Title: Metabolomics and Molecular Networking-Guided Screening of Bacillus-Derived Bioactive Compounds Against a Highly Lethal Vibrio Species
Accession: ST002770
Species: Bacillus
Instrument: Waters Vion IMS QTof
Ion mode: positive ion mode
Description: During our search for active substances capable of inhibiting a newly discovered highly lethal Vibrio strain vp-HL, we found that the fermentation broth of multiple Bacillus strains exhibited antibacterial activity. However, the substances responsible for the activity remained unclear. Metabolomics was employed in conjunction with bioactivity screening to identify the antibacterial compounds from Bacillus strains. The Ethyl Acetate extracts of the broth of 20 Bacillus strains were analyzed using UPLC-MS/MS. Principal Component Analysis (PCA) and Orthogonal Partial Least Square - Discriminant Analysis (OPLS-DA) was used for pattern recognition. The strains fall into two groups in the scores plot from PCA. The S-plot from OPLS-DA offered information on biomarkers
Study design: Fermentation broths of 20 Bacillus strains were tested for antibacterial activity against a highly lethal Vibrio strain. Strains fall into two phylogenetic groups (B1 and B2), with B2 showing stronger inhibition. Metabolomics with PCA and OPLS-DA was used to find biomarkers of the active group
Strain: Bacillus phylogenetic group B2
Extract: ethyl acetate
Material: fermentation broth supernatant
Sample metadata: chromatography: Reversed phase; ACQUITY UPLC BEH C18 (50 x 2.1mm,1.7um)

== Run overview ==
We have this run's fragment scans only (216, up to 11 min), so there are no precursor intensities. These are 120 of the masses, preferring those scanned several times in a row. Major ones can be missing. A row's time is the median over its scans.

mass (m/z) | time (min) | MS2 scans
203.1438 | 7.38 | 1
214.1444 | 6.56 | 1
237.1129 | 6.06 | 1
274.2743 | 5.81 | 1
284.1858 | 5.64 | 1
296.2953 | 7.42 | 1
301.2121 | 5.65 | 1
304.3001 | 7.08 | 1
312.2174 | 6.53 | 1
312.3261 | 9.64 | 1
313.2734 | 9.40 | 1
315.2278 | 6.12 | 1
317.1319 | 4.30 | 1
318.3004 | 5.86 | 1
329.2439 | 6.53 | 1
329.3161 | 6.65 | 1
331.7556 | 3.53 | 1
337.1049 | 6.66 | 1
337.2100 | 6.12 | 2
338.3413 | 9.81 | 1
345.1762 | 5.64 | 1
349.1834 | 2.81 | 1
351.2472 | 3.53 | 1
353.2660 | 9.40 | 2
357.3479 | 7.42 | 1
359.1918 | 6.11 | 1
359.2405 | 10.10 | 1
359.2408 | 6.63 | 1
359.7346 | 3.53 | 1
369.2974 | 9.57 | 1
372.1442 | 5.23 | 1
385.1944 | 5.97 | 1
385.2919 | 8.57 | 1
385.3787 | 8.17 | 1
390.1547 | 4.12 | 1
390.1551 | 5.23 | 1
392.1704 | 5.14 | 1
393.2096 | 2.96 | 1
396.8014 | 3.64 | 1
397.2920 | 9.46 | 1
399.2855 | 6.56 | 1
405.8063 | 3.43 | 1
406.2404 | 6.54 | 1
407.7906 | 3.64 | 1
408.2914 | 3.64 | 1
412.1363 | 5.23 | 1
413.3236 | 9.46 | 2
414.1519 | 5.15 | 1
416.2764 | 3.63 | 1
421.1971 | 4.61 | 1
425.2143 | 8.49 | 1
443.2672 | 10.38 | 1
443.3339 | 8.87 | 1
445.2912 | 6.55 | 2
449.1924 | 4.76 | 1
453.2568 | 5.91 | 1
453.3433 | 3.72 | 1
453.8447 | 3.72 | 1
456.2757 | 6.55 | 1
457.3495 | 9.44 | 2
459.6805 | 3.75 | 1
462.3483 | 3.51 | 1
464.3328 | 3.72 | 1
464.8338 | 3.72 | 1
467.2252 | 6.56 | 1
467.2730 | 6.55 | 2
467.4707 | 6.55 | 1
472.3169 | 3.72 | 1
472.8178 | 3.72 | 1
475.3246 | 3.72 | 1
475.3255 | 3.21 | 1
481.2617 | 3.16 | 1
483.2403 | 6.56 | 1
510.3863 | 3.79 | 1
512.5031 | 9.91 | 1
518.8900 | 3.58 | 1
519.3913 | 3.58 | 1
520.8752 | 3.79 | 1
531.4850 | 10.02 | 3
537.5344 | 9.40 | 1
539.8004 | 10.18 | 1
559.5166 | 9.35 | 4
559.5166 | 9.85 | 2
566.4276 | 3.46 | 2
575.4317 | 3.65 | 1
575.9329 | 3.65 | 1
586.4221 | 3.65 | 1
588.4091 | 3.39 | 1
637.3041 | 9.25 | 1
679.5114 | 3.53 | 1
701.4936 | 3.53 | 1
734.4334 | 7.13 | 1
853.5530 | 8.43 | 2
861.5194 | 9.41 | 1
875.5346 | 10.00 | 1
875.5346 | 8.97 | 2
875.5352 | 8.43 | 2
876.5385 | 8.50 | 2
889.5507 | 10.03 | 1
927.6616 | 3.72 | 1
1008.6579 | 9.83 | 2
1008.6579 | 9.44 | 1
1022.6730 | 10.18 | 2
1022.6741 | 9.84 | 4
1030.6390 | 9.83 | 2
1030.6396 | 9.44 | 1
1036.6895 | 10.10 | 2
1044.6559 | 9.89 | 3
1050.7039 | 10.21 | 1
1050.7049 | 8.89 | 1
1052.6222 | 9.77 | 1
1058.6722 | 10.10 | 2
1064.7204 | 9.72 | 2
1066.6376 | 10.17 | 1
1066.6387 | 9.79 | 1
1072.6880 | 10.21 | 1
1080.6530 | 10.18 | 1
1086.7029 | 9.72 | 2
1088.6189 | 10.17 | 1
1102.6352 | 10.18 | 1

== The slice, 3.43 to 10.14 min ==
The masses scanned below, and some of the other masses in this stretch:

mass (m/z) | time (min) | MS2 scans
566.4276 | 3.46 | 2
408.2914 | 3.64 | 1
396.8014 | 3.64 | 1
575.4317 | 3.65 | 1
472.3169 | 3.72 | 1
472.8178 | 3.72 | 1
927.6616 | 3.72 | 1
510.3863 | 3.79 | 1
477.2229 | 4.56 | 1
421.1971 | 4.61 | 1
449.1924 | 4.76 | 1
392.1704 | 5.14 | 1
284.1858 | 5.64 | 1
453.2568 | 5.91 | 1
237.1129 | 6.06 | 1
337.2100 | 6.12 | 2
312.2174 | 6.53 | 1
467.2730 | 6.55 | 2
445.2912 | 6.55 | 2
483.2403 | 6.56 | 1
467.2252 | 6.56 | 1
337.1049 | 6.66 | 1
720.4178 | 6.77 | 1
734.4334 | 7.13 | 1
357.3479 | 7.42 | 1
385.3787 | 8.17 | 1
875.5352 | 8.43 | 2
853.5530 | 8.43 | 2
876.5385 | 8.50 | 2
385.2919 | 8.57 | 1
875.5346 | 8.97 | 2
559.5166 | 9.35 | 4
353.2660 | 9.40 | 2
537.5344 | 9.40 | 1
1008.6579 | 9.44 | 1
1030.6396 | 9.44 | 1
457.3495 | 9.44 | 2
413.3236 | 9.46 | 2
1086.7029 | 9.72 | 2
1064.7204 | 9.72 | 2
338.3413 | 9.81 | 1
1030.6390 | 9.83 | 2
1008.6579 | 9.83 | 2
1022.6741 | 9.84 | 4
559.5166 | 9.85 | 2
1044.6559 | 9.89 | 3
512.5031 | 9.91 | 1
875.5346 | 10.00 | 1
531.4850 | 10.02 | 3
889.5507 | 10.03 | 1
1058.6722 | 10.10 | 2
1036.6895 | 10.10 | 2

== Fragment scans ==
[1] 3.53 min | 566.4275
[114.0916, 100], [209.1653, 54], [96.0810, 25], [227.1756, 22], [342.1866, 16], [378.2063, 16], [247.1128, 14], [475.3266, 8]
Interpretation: Likely formula C30H55N5O5 ([M+H]+, ion C30H56N5O5+). This scan alone may not settle the call. Confidence 0.71.
Chance of each structure for C30H55N5O5 [M+H]+: O=C1CCCCCNC(=O)CCCCCNC(=O)CCCCCNC(=O)CCCCCNC(=O)CCCCCN1: 0.45; other: 0.55
Annotated peaks: 247.1128 C18H15O+; 227.1756 C12H23N2O2+; 209.1653 C12H21N2O+; 114.0916 C6H12NO+; 96.0810 C6H10N+

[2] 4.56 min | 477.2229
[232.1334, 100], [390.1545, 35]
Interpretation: Likely formula C24H32N2O8 ([M+H]+, ion C24H33N2O8+). This scan alone may not settle the call. Confidence 0.84.
Chance of each structure: CC(=O)C(C)NC1CC(=O)OC1C(O)C(=O)NC(CC(C)C)C1Cc2cccc(O)c2C(=O)O1 as [M+H]+: 0.10; CCCC(=O)NC1CC(=O)OC1C(O)C(=O)NC(CC(C)C)C1Cc2cccc(O)c2C(=O)O1 as [M+H]+ (in silico): 0.05; CC(C)CC(NC(=O)C(O)C(O)C1CC(=O)OC(C)(O)C(C)N1)C1Cc2cccc(O)c2C(=O)O1 as [M+H-H2O]+: 0.03; other: 0.82
Annotated peaks: 390.1545 C20H24NO7+ loss of C4H9NO; 232.1334 C14H18NO2+

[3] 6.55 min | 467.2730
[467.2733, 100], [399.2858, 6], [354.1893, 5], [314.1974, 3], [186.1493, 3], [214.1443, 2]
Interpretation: Likely formula C22H40N2O7 ([M+Na]+, ion C22H40N2NaO7+). Confidence 0.91. Likely class: Peptidomimetics. This scan alone may not settle the call.
Annotated peaks: 467.2733 precursor; 399.2858 C21H39N2O5+ loss of CHNaO2; 314.1974 C16H28NO5+; 214.1443 C11H20NO3+; 186.1493 C10H20NO2+

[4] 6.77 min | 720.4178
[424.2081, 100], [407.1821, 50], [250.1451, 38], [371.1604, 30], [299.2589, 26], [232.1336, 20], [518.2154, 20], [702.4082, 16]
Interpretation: Ion formula probably C36H58N5O10+. Confidence 0.65.
Chance of each structure for C36H54N4O10 [M+NH4]+: Lipoamicoumacin A, CC(C)CCCCCCCCC(=O)NC(CC(N)=O)C(=O)NC1CC(=O)OC1C(O)C(=O)NC(CC(C)C)C1Cc2cccc(O)c2C(=O)O1: 0.16; other: 0.84
Annotated peaks: 702.4082 C36H56N5O9+ loss of H2O; 518.2154 C25H32N3O9+; 424.2081 C20H30N3O7+; 407.1821 C20H27N2O7+; 371.1604 C20H23N2O5+; 299.2589 C18H35O3+; 250.1451 C14H20NO3+; 232.1336 C14H18NO2+

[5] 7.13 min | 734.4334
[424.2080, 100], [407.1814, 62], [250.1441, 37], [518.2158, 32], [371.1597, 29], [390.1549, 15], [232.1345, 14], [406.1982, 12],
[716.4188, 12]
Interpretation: Ion formula probably C37H60N5O10+. Confidence 0.55.
Chance of each structure for C37H56N4O10 [M+NH4]+: Lipoamicoumacin B, CCC(C)CCCCCCCCC(=O)NC(CC(N)=O)C(=O)NC1CC(=O)OC1C(O)C(=O)NC(CC(C)C)C1Cc2cccc(O)c2C(=O)O1: 0.22; Lipoamicoumacin C, CC(C)CCCCCCCCC(=O)NC(CCC(N)=O)C(=O)NC1CC(=O)OC1C(O)C(=O)NC(CC(C)C)C1Cc2cccc(O)c2C(=O)O1: 0.04; other: 0.74
Annotated peaks: 716.4188 C37H58N5O9+ loss of H2O; 518.2158 C25H32N3O9+; 424.2080 C20H30N3O7+; 407.1814 C20H27N2O7+; 406.1982 C20H28N3O6+; 371.1597 C20H23N2O5+; 250.1441 C14H20NO3+; 232.1345 C14H18NO2+

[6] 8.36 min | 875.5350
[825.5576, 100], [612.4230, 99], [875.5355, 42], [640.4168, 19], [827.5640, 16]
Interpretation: Ion formula probably C44H76N4NaO12+. Another ion of the same compound would help confirm this. Confidence 0.52.

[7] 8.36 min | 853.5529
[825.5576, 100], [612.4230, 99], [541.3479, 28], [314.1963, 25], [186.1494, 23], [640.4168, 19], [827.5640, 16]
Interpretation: [M+H]+ of C44H76N4O12; best candidate, uncertain: Verticilide A1, CCCCCC1OC(=O)C(C)N(C)C(=O)C(CCCCC)OC(=O)C(C)N(C)C(=O)C(CCCCC)OC(=O)C(C)N(C)C(=O)C(CCCCC)OC(=O)C(C)N(C)C1=O. This scan alone may not settle the call. Confidence 0.59.
Chance of each structure for C44H76N4O12 [M+H]+: Verticilide A1, CCCCCC1OC(=O)C(C)N(C)C(=O)C(CCCCC)OC(=O)C(C)N(C)C(=O)C(CCCCC)OC(=O)C(C)N(C)C(=O)C(CCCCC)OC(=O)C(C)N(C)C1=O: 0.59; other: 0.41
Annotated peaks: 825.5576 C43H77N4O11+ loss of CO; 640.4168 C33H58N3O9+; 541.3479 C28H49N2O8+; 314.1963 C16H28NO5+; 186.1494 C10H20NO2+

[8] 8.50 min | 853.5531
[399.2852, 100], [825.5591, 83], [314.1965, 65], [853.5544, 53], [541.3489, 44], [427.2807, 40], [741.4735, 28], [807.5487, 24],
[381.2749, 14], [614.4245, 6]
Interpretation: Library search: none. Formula: undetermined. Losses from the precursor: CO to 825.5591, CH2O2 to 807.5487.

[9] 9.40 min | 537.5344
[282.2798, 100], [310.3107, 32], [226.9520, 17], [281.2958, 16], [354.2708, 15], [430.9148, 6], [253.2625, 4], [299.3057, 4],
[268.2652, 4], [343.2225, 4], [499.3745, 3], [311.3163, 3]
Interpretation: Likely formula C34H68N2O2 ([M+H]+, ion C34H69N2O2+). Confidence 0.94. Likely class: Fatty Acyls.
Annotated peaks: 310.3107 C20H40NO+; 282.2798 C18H36NO+; 281.2958 C18H37N2+; 253.2625 C16H33N2+

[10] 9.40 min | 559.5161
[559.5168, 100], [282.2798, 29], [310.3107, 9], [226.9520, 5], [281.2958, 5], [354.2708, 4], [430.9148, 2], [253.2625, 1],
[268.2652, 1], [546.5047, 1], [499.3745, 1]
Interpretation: Comes out with scan 9, and together they fit one molecule, C34H68N2O2, as [M+H]+ there and [M+Na]+ here. Tentatively N-[2-(hexadecanoylamino)ethyl]hexadecanamide, CCCCCCCCCCCCCCCC(=O)NCCNC(=O)CCCCCCCCCCCCCCC or a related isomer (C34H68N2O2, [M+Na]+). Confidence 0.52. Likely class: Fatty Acyls. Another ion of the same compound would help confirm this.
Annotated peaks: 559.5168 precursor; 310.3107 C20H40NO+; 282.2798 C18H36NO+; 281.2958 C18H37N2+; 253.2625 C16H33N2+

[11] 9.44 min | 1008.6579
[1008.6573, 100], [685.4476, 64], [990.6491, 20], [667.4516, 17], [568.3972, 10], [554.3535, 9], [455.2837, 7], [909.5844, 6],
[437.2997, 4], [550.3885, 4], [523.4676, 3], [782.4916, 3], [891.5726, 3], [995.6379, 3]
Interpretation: Likely formula C51H89N7O13 ([M+H]+, ion C51H90N7O13+). Confidence 0.76. Likely class: Peptidomimetics.
Chance of each structure for C51H89N7O13 [M+H]+: Surfactin A, CC(C)CCCCCCCC1CC(=O)NC(CCC(=O)O)C(=O)NC(CC(C)C)C(=O)NC(CC(C)C)C(=O)NC(C(C)C)C(=O)NC(CC(=O)O)C(=O)NC(CC(C)C)C(=O)NC(CC(C)C)C(=O)O1: 0.17; CCC(C)CCCCCCC1CC(=O)NC(CCC(=O)O)C(=O)NC(CC(C)C)C(=O)NC(CC(C)C)C(=O)NC(C(C)C)C(=O)NC(CC(=O)O)C(=O)NC(CC(C)C)C(=O)NC(CC(C)C)C(=O)O1: 0.06; CC(C)CCCCCCCCC1CC(=O)NC(CCC(=O)O)C(=O)NC(CC(C)C)C(=O)NC(CC(C)C)C(=O)NC(C(C)C)C(=O)NC(CC(=O)O)C(=O)NC(CC(C)C)C(=O)NC(C(C)C)C(=O)O1: 0.03; other: 0.74
Annotated peaks: 1008.6573 precursor; 990.6491 C51H88N7O12+ loss of H2O; 782.4916 C39H68N5O11+; 437.2997 C24H41N2O5+

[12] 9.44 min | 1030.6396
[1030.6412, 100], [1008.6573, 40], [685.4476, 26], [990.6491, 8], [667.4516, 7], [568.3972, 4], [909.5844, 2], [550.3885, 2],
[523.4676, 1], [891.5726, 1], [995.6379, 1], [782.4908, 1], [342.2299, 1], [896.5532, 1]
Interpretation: Elutes with scan 11, and the two masses fit one molecule, C51H89N7O13, as [M+H]+ there and [M+Na]+ here. The ion is then C51H89N7NaO13+.

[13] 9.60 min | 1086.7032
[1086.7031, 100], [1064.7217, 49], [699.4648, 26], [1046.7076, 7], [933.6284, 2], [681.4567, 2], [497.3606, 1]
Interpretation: Ion formula probably C55H97N7NaO13+. Another ion of the same compound would help confirm this.

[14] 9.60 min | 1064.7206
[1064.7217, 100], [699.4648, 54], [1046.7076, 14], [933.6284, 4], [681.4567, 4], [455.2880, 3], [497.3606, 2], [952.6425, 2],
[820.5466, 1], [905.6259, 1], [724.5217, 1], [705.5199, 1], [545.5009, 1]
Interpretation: Ion formula probably C55H98N7O13+. Confidence 0.72. Likely class: Peptidomimetics.
Annotated peaks: 1064.7217 precursor; 1046.7076 C55H96N7O12+ loss of H2O

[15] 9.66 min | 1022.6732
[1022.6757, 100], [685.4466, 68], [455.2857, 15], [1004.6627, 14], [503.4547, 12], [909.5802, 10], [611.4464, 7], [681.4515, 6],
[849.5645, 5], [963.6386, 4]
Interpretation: Tentatively Surfactin B, CC(C)CCCCCCCCC1CC(=O)NC(CCC(=O)O)C(=O)NC(CC(C)C)C(=O)NC(CC(C)C)C(=O)NC(C(C)C)C(=O)NC(CC(=O)O)C(=O)NC(CC(C)C)C(=O)NC(CC(C)C)C(=O)O1 or a related isomer (C52H91N7O13, [M+H]+). Confidence 0.55.
Chance of each structure for C52H91N7O13 [M+H]+: Surfactin B, CC(C)CCCCCCCCC1CC(=O)NC(CCC(=O)O)C(=O)NC(CC(C)C)C(=O)NC(CC(C)C)C(=O)NC(C(C)C)C(=O)NC(CC(=O)O)C(=O)NC(CC(C)C)C(=O)NC(CC(C)C)C(=O)O1: 0.16; Surfactin, CCCCCCCCCCCC1CC(=O)NC(CCC(=O)O)C(=O)NC(CC(C)C)C(=O)NC(CC(C)C)C(=O)NC(C(C)C)C(=O)NC(CC(=O)O)C(=O)NC(CC(C)C)C(=O)NC(CC(C)C)C(=O)O1: 0.03; other: 0.81
Annotated peaks: 1022.6757 precursor; 1004.6627 C52H90N7O12+ loss of H2O; 963.6386 C50H87N6O12+ loss of C2H5NO; 909.5802 C47H81N4O13+

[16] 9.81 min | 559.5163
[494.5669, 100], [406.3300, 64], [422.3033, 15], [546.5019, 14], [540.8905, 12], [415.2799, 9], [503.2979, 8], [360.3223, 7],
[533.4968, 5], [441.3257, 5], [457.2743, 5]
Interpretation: Ion formula probably C34H68N2NaO2+. Another ion of the same compound would help confirm this. Much of the strong signal is not assigned to this ion.

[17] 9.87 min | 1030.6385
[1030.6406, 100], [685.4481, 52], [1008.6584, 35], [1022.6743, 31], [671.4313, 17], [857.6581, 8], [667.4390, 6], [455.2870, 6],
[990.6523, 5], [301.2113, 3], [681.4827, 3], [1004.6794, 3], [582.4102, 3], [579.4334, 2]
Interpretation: Tentatively CC(C)CCCCCCCCC1CC(=O)NC(CCC(=O)O)C(=O)NC(CC(C)C)C(=O)NC(CC(C)C)C(=O)NC(C(C)C)C(=O)NC(CC(=O)O)C(=O)NC(CC(C)C)C(=O)NC(C(C)C)C(=O)O1 or a related isomer (C51H89N7O13, [M+Na]+). Confidence 0.52. Likely class: Peptidomimetics. Another ion of the same compound would help confirm this.
Annotated peaks: 1030.6406 precursor; 990.6523 C51H88N7O12+ loss of HNaO

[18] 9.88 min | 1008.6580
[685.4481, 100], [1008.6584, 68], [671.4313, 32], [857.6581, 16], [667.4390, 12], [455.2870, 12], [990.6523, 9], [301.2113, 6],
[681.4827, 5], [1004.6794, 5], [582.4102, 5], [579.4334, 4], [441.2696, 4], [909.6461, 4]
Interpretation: Elutes with scan 17, and together they fit one molecule, C51H89N7O13, as [M+Na]+ there and [M+H]+ here. That would make the ion C51H90N7O13+.
Chance of each structure for C51H89N7O13 [M+H]+: CC(C)CCCCCCCCC1CC(=O)NC(CCC(=O)O)C(=O)NC(CC(C)C)C(=O)NC(CC(C)C)C(=O)NC(C(C)C)C(=O)NC(CC(=O)O)C(=O)NC(CC(C)C)C(=O)NC(C(C)C)C(=O)O1: 0.18; CCC(C)CCCCCCCC1CC(=O)NC(CCC(=O)O)C(=O)NC(CC(C)C)C(=O)NC(CC(C)C)C(=O)NC(C(C)C)C(=O)NC(CC(=O)O)C(=O)NC(CC(C)C)C(=O)NC(C(C)C)C(=O)O1: 0.03; CCCCCCCCCCCCC1OC(=O)C(CC(C)C)NC(=O)C(CC(C)C)NC(=O)C(CC(=O)O)NC(=O)C(C(C)C)NC(=O)C(CC(C)C)NC(=O)C(C(C)C)NC(=O)C(CCC(=O)O)NC1=O: 0.03; other: 0.76
Annotated peaks: 1008.6584 precursor; 990.6523 C51H88N7O12+ loss of H2O; 301.2113 C15H29N2O4+

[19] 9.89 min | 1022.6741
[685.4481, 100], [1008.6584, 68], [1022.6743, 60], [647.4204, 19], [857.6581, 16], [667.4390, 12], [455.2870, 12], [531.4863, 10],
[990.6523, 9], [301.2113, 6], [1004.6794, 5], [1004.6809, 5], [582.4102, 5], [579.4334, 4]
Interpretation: Tentatively Surfactin B, CC(C)CCCCCCCCC1CC(=O)NC(CCC(=O)O)C(=O)NC(CC(C)C)C(=O)NC(CC(C)C)C(=O)NC(C(C)C)C(=O)NC(CC(=O)O)C(=O)NC(CC(C)C)C(=O)NC(CC(C)C)C(=O)O1 or a related isomer (C52H91N7O13, [M+H]+). Confidence 0.64. Likely class: Peptidomimetics.
Annotated peaks: 1022.6743 precursor; 1008.6584 C51H90N7O13+ loss of CH2; 990.6523 C51H88N7O12+ loss of CH4O; 301.2113 C15H29N2O4+

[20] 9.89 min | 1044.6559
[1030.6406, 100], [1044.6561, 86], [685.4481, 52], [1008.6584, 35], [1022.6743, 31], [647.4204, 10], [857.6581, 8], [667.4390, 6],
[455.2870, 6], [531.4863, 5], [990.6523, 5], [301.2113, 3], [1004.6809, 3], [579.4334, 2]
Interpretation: This mass peaks at the same time as that of scan 15, and together they fit one molecule, C52H91N7O13, as [M+H]+ there and [M+Na]+ here. So this ion is probably C52H91N7NaO13+.
Annotated peaks: 1044.6561 precursor; 1030.6406 C51H89N7NaO13+ loss of CH2; 990.6523 C51H88N7O12+ loss of CH3NaO

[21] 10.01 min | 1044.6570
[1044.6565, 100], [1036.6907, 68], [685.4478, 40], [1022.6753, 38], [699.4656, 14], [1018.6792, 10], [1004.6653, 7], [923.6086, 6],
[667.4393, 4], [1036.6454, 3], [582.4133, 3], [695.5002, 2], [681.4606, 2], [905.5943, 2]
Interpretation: This mass peaks at the same time as that of scan 15, and together they fit one molecule, C52H91N7O13, as [M+H]+ there and [M+Na]+ here. The ion is then C52H91N7NaO13+.

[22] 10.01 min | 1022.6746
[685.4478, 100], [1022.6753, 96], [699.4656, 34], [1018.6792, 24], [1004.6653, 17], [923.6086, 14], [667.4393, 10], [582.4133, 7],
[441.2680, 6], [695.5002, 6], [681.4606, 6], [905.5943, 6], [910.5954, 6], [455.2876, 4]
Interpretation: Likely Surfactin B, CC(C)CCCCCCCCC1CC(=O)NC(CCC(=O)O)C(=O)NC(CC(C)C)C(=O)NC(CC(C)C)C(=O)NC(C(C)C)C(=O)NC(CC(=O)O)C(=O)NC(CC(C)C)C(=O)NC(CC(C)C)C(=O)O1 or a close isomer (C52H91N7O13, [M+H]+). Confidence 0.87. Likely class: Peptidomimetics.
Annotated peaks: 1022.6753 precursor; 1004.6653 C52H90N7O12+ loss of H2O; 923.6086 C47H83N6O12+ loss of C5H9NO; 910.5954 C48H84N3O13+; 695.5002 C42H67N2O6+

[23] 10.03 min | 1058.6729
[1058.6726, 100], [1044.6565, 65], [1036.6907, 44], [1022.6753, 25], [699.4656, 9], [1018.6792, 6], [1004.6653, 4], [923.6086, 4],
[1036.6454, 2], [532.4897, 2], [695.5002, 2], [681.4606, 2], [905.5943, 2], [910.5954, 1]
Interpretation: Likely formula C53H93N7O13 ([M+Na]+, ion C53H93N7NaO13+). Confidence 0.80. Likely class: Peptidomimetics.
Chance of each structure for C53H93N7O13 [M+Na]+: Surfactin C, CC(C)CCCCCCCCCC1CC(O)=NC(CCC(=O)O)C(O)=NC(CC(C)C)C(O)=NC(CC(C)C)C(O)=NC(C(C)C)C(O)=NC(CC(=O)O)C(O)=NC(CC(C)C)C(O)=NC(CC(C)C)C(=O)O1: 0.09; CC(C)CCCCCCCCCCC1OC(=O)C(CC(C)C)NC(=O)C(CC(C)C)NC(=O)C(CC(=O)O)NC(=O)C(C(C)C)NC(=O)C(CC(C)C)NC(=O)C(CC(C)C)NC(=O)C(CCC(=O)O)NC1=O: 0.04; CCC(C)CCCCCCC1CC(=O)NC(CCC(=O)OC)C(=O)NC(CC(C)C)C(=O)NC(CC(C)C)C(=O)NC(C(C)C)C(=O)NC(CC(=O)OC)C(=O)NC(CC(C)C)C(=O)NC(CC(C)C)C(=O)O1: 0.04; CCC(C)CCCCCCCCC1CC(O)=NC(CCC(=O)O)C(O)=NC(CC(C)C)C(O)=NC(CC(C)C)C(O)=NC(C(C)C)C(O)=NC(CC(=O)O)C(O)=NC(CC(C)C)C(O)=NC(CC(C)C)C(=O)O1: 0.03; other: 0.80
Annotated peaks: 1058.6726 precursor; 1044.6565 C52H91N7NaO13+ loss of CH2

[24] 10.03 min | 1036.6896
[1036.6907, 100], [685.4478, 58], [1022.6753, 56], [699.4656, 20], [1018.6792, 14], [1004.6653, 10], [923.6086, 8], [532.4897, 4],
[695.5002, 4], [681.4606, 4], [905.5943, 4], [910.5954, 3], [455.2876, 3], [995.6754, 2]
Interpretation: Comes out with scan 23, and the two masses fit one molecule, C53H93N7O13, as [M+Na]+ there and [M+H]+ here. Tentatively COC(=O)CCC1NC(=O)CC(CCCCCCCCC(C)C)OC(=O)C(C(C)C)NC(=O)C(CC(C)C)NC(=O)C(CC(=O)OC)NC(=O)C(C(C)C)NC(=O)C(CC(C)C)NC(=O)C(CC(C)C)NC1=O or a related isomer (C53H93N7O13, [M+H]+). Confidence 0.50. Likely class: Peptidomimetics.
Annotated peaks: 1036.6907 precursor; 1022.6753 C52H92N7O13+ loss of CH2; 1018.6792 C53H92N7O12+ loss of H2O; 1004.6653 C52H90N7O12+ loss of CH4O; 910.5954 C48H84N3O13+; 695.5002 C42H67N2O6+

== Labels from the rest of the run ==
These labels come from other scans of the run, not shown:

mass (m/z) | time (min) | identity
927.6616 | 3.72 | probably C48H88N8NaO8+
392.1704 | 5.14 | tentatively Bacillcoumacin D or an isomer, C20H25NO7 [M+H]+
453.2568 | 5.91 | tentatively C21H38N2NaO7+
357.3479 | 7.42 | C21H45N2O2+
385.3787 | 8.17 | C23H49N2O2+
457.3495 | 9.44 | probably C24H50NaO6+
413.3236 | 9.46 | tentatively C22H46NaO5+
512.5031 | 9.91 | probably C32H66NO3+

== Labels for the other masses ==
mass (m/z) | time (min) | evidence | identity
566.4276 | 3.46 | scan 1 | probably C30H55N5O5 [M+H]+
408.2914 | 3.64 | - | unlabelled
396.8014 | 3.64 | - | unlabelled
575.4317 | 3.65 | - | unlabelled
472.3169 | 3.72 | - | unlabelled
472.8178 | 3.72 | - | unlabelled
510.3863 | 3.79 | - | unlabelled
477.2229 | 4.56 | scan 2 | probably C24H32N2O8 [M+H]+
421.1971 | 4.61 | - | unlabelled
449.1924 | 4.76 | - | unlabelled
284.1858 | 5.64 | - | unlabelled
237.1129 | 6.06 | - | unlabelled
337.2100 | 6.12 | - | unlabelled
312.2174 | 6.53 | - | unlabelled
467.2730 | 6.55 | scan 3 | probably C22H40N2O7 [M+Na]+
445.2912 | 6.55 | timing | probably [M+H]+ of the molecule that gives 467.2730 (C22H40N2O7)
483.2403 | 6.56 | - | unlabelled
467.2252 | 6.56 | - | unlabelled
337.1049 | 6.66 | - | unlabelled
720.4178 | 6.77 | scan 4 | tentatively C36H58N5O10+
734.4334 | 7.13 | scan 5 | tentatively C37H60N5O10+
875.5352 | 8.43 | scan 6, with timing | probably [M+Na]+ of the molecule that gives 853.5530 (tentatively Verticilide A1)
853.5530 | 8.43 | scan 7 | tentatively Verticilide A1, C44H76N4O12 [M+H]+
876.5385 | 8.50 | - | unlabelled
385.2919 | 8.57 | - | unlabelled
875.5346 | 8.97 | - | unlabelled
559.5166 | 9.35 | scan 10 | tentatively N-[2-(hexadecanoylamino)ethyl]hexadecanamide or an isomer, C34H68N2O2 [M+Na]+, usually a lab contaminant
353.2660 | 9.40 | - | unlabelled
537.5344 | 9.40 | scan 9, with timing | probably [M+H]+ of the molecule that gives 559.5166 (tentatively N-[2-(hexadecanoylamino)ethyl]hexadecanamide or an isomer), usually a lab contaminant
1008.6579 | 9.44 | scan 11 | probably C51H89N7O13 [M+H]+
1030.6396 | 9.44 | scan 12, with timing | probably [M+Na]+ of the molecule that gives 1008.6579 (C51H89N7O13)
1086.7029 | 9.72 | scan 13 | tentatively C55H97N7NaO13+
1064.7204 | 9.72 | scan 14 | tentatively C55H98N7O13+
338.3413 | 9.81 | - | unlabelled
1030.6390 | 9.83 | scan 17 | tentatively CC(C)CCCCCCCCC1CC(=O)NC(CCC(=O)O)C(=O)NC(CC(C)C)C(=O)NC(CC(C)C)C(=O)NC(C(C)C)C(=O)NC(CC(=O)O)C(=O)NC(CC(C)C)C(=O)NC(C(C)C)C(=O)O1 or an isomer, C51H89N7O13 [M+Na]+
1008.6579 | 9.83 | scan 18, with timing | probably [M+H]+ of the molecule that gives 1030.6390 (C51H89N7O13)
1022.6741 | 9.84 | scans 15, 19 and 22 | likely Surfactin B or an isomer, C52H91N7O13 [M+H]+
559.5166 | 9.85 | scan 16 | tentatively C34H68N2NaO2+ (the spectrum may be mixed)
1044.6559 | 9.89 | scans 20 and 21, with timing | probably [M+Na]+ of the molecule that gives 1022.6741 (likely Surfactin B or an isomer)
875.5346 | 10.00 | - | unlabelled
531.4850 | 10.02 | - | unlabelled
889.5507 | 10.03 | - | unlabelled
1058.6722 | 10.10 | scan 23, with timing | probably [M+Na]+ of the molecule that gives 1036.6895 (C53H93N7O13)
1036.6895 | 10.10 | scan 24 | tentatively COC(=O)CCC1NC(=O)CC(CCCCCCCCC(C)C)OC(=O)C(C(C)C)NC(=O)C(CC(C)C)NC(=O)C(CC(=O)OC)NC(=O)C(C(C)C)NC(=O)C(CC(C)C)NC(=O)C(CC(C)C)NC1=O or an isomer, C53H93N7O13 [M+H]+

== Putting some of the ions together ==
- At 6.55 min, 2 masses probably come from one molecule, C22H40N2O7: 467.2730 [M+Na]+ and 445.2912 [M+H]+.
- At 8.43 min, 2 masses probably come from one molecule, tentatively Verticilide A1 (C44H76N4O12): 853.5530 [M+H]+ and 875.5352 [M+Na]+.
- At 9.35 min, 2 masses probably come from one molecule, tentatively N-[2-(hexadecanoylamino)ethyl]hexadecanamide or an isomer (C34H68N2O2), usually a lab contaminant: 559.5166 [M+Na]+ and 537.5344 [M+H]+.
- At 9.44 min, 2 masses probably come from one molecule, C51H89N7O13: 1008.6579 [M+H]+ and 1030.6396 [M+Na]+.
- At 9.83 min, 2 masses probably come from one molecule, tentatively CC(C)CCCCCCCCC1CC(=O)NC(CCC(=O)O)C(=O)NC(CC(C)C)C(=O)NC(CC(C)C)C(=O)NC(C(C)C)C(=O)NC(CC(=O)O)C(=O)NC(CC(C)C)C(=O)NC(C(C)C)C(=O)O1 or an isomer (C51H89N7O13): 1030.6390 [M+Na]+ and 1008.6579 [M+H]+.
- At 9.84 min, 2 masses probably come from one molecule, likely Surfactin B or an isomer (C52H91N7O13): 1022.6741 [M+H]+ and 1044.6559 [M+Na]+.
- At 10.10 min, 2 masses probably come from one molecule, tentatively COC(=O)CCC1NC(=O)CC(CCCCCCCCC(C)C)OC(=O)C(C(C)C)NC(=O)C(CC(C)C)NC(=O)C(CC(=O)OC)NC(=O)C(C(C)C)NC(=O)C(CC(C)C)NC(=O)C(CC(C)C)NC1=O or an isomer (C53H93N7O13): 1036.6895 [M+H]+ and 1058.6722 [M+Na]+.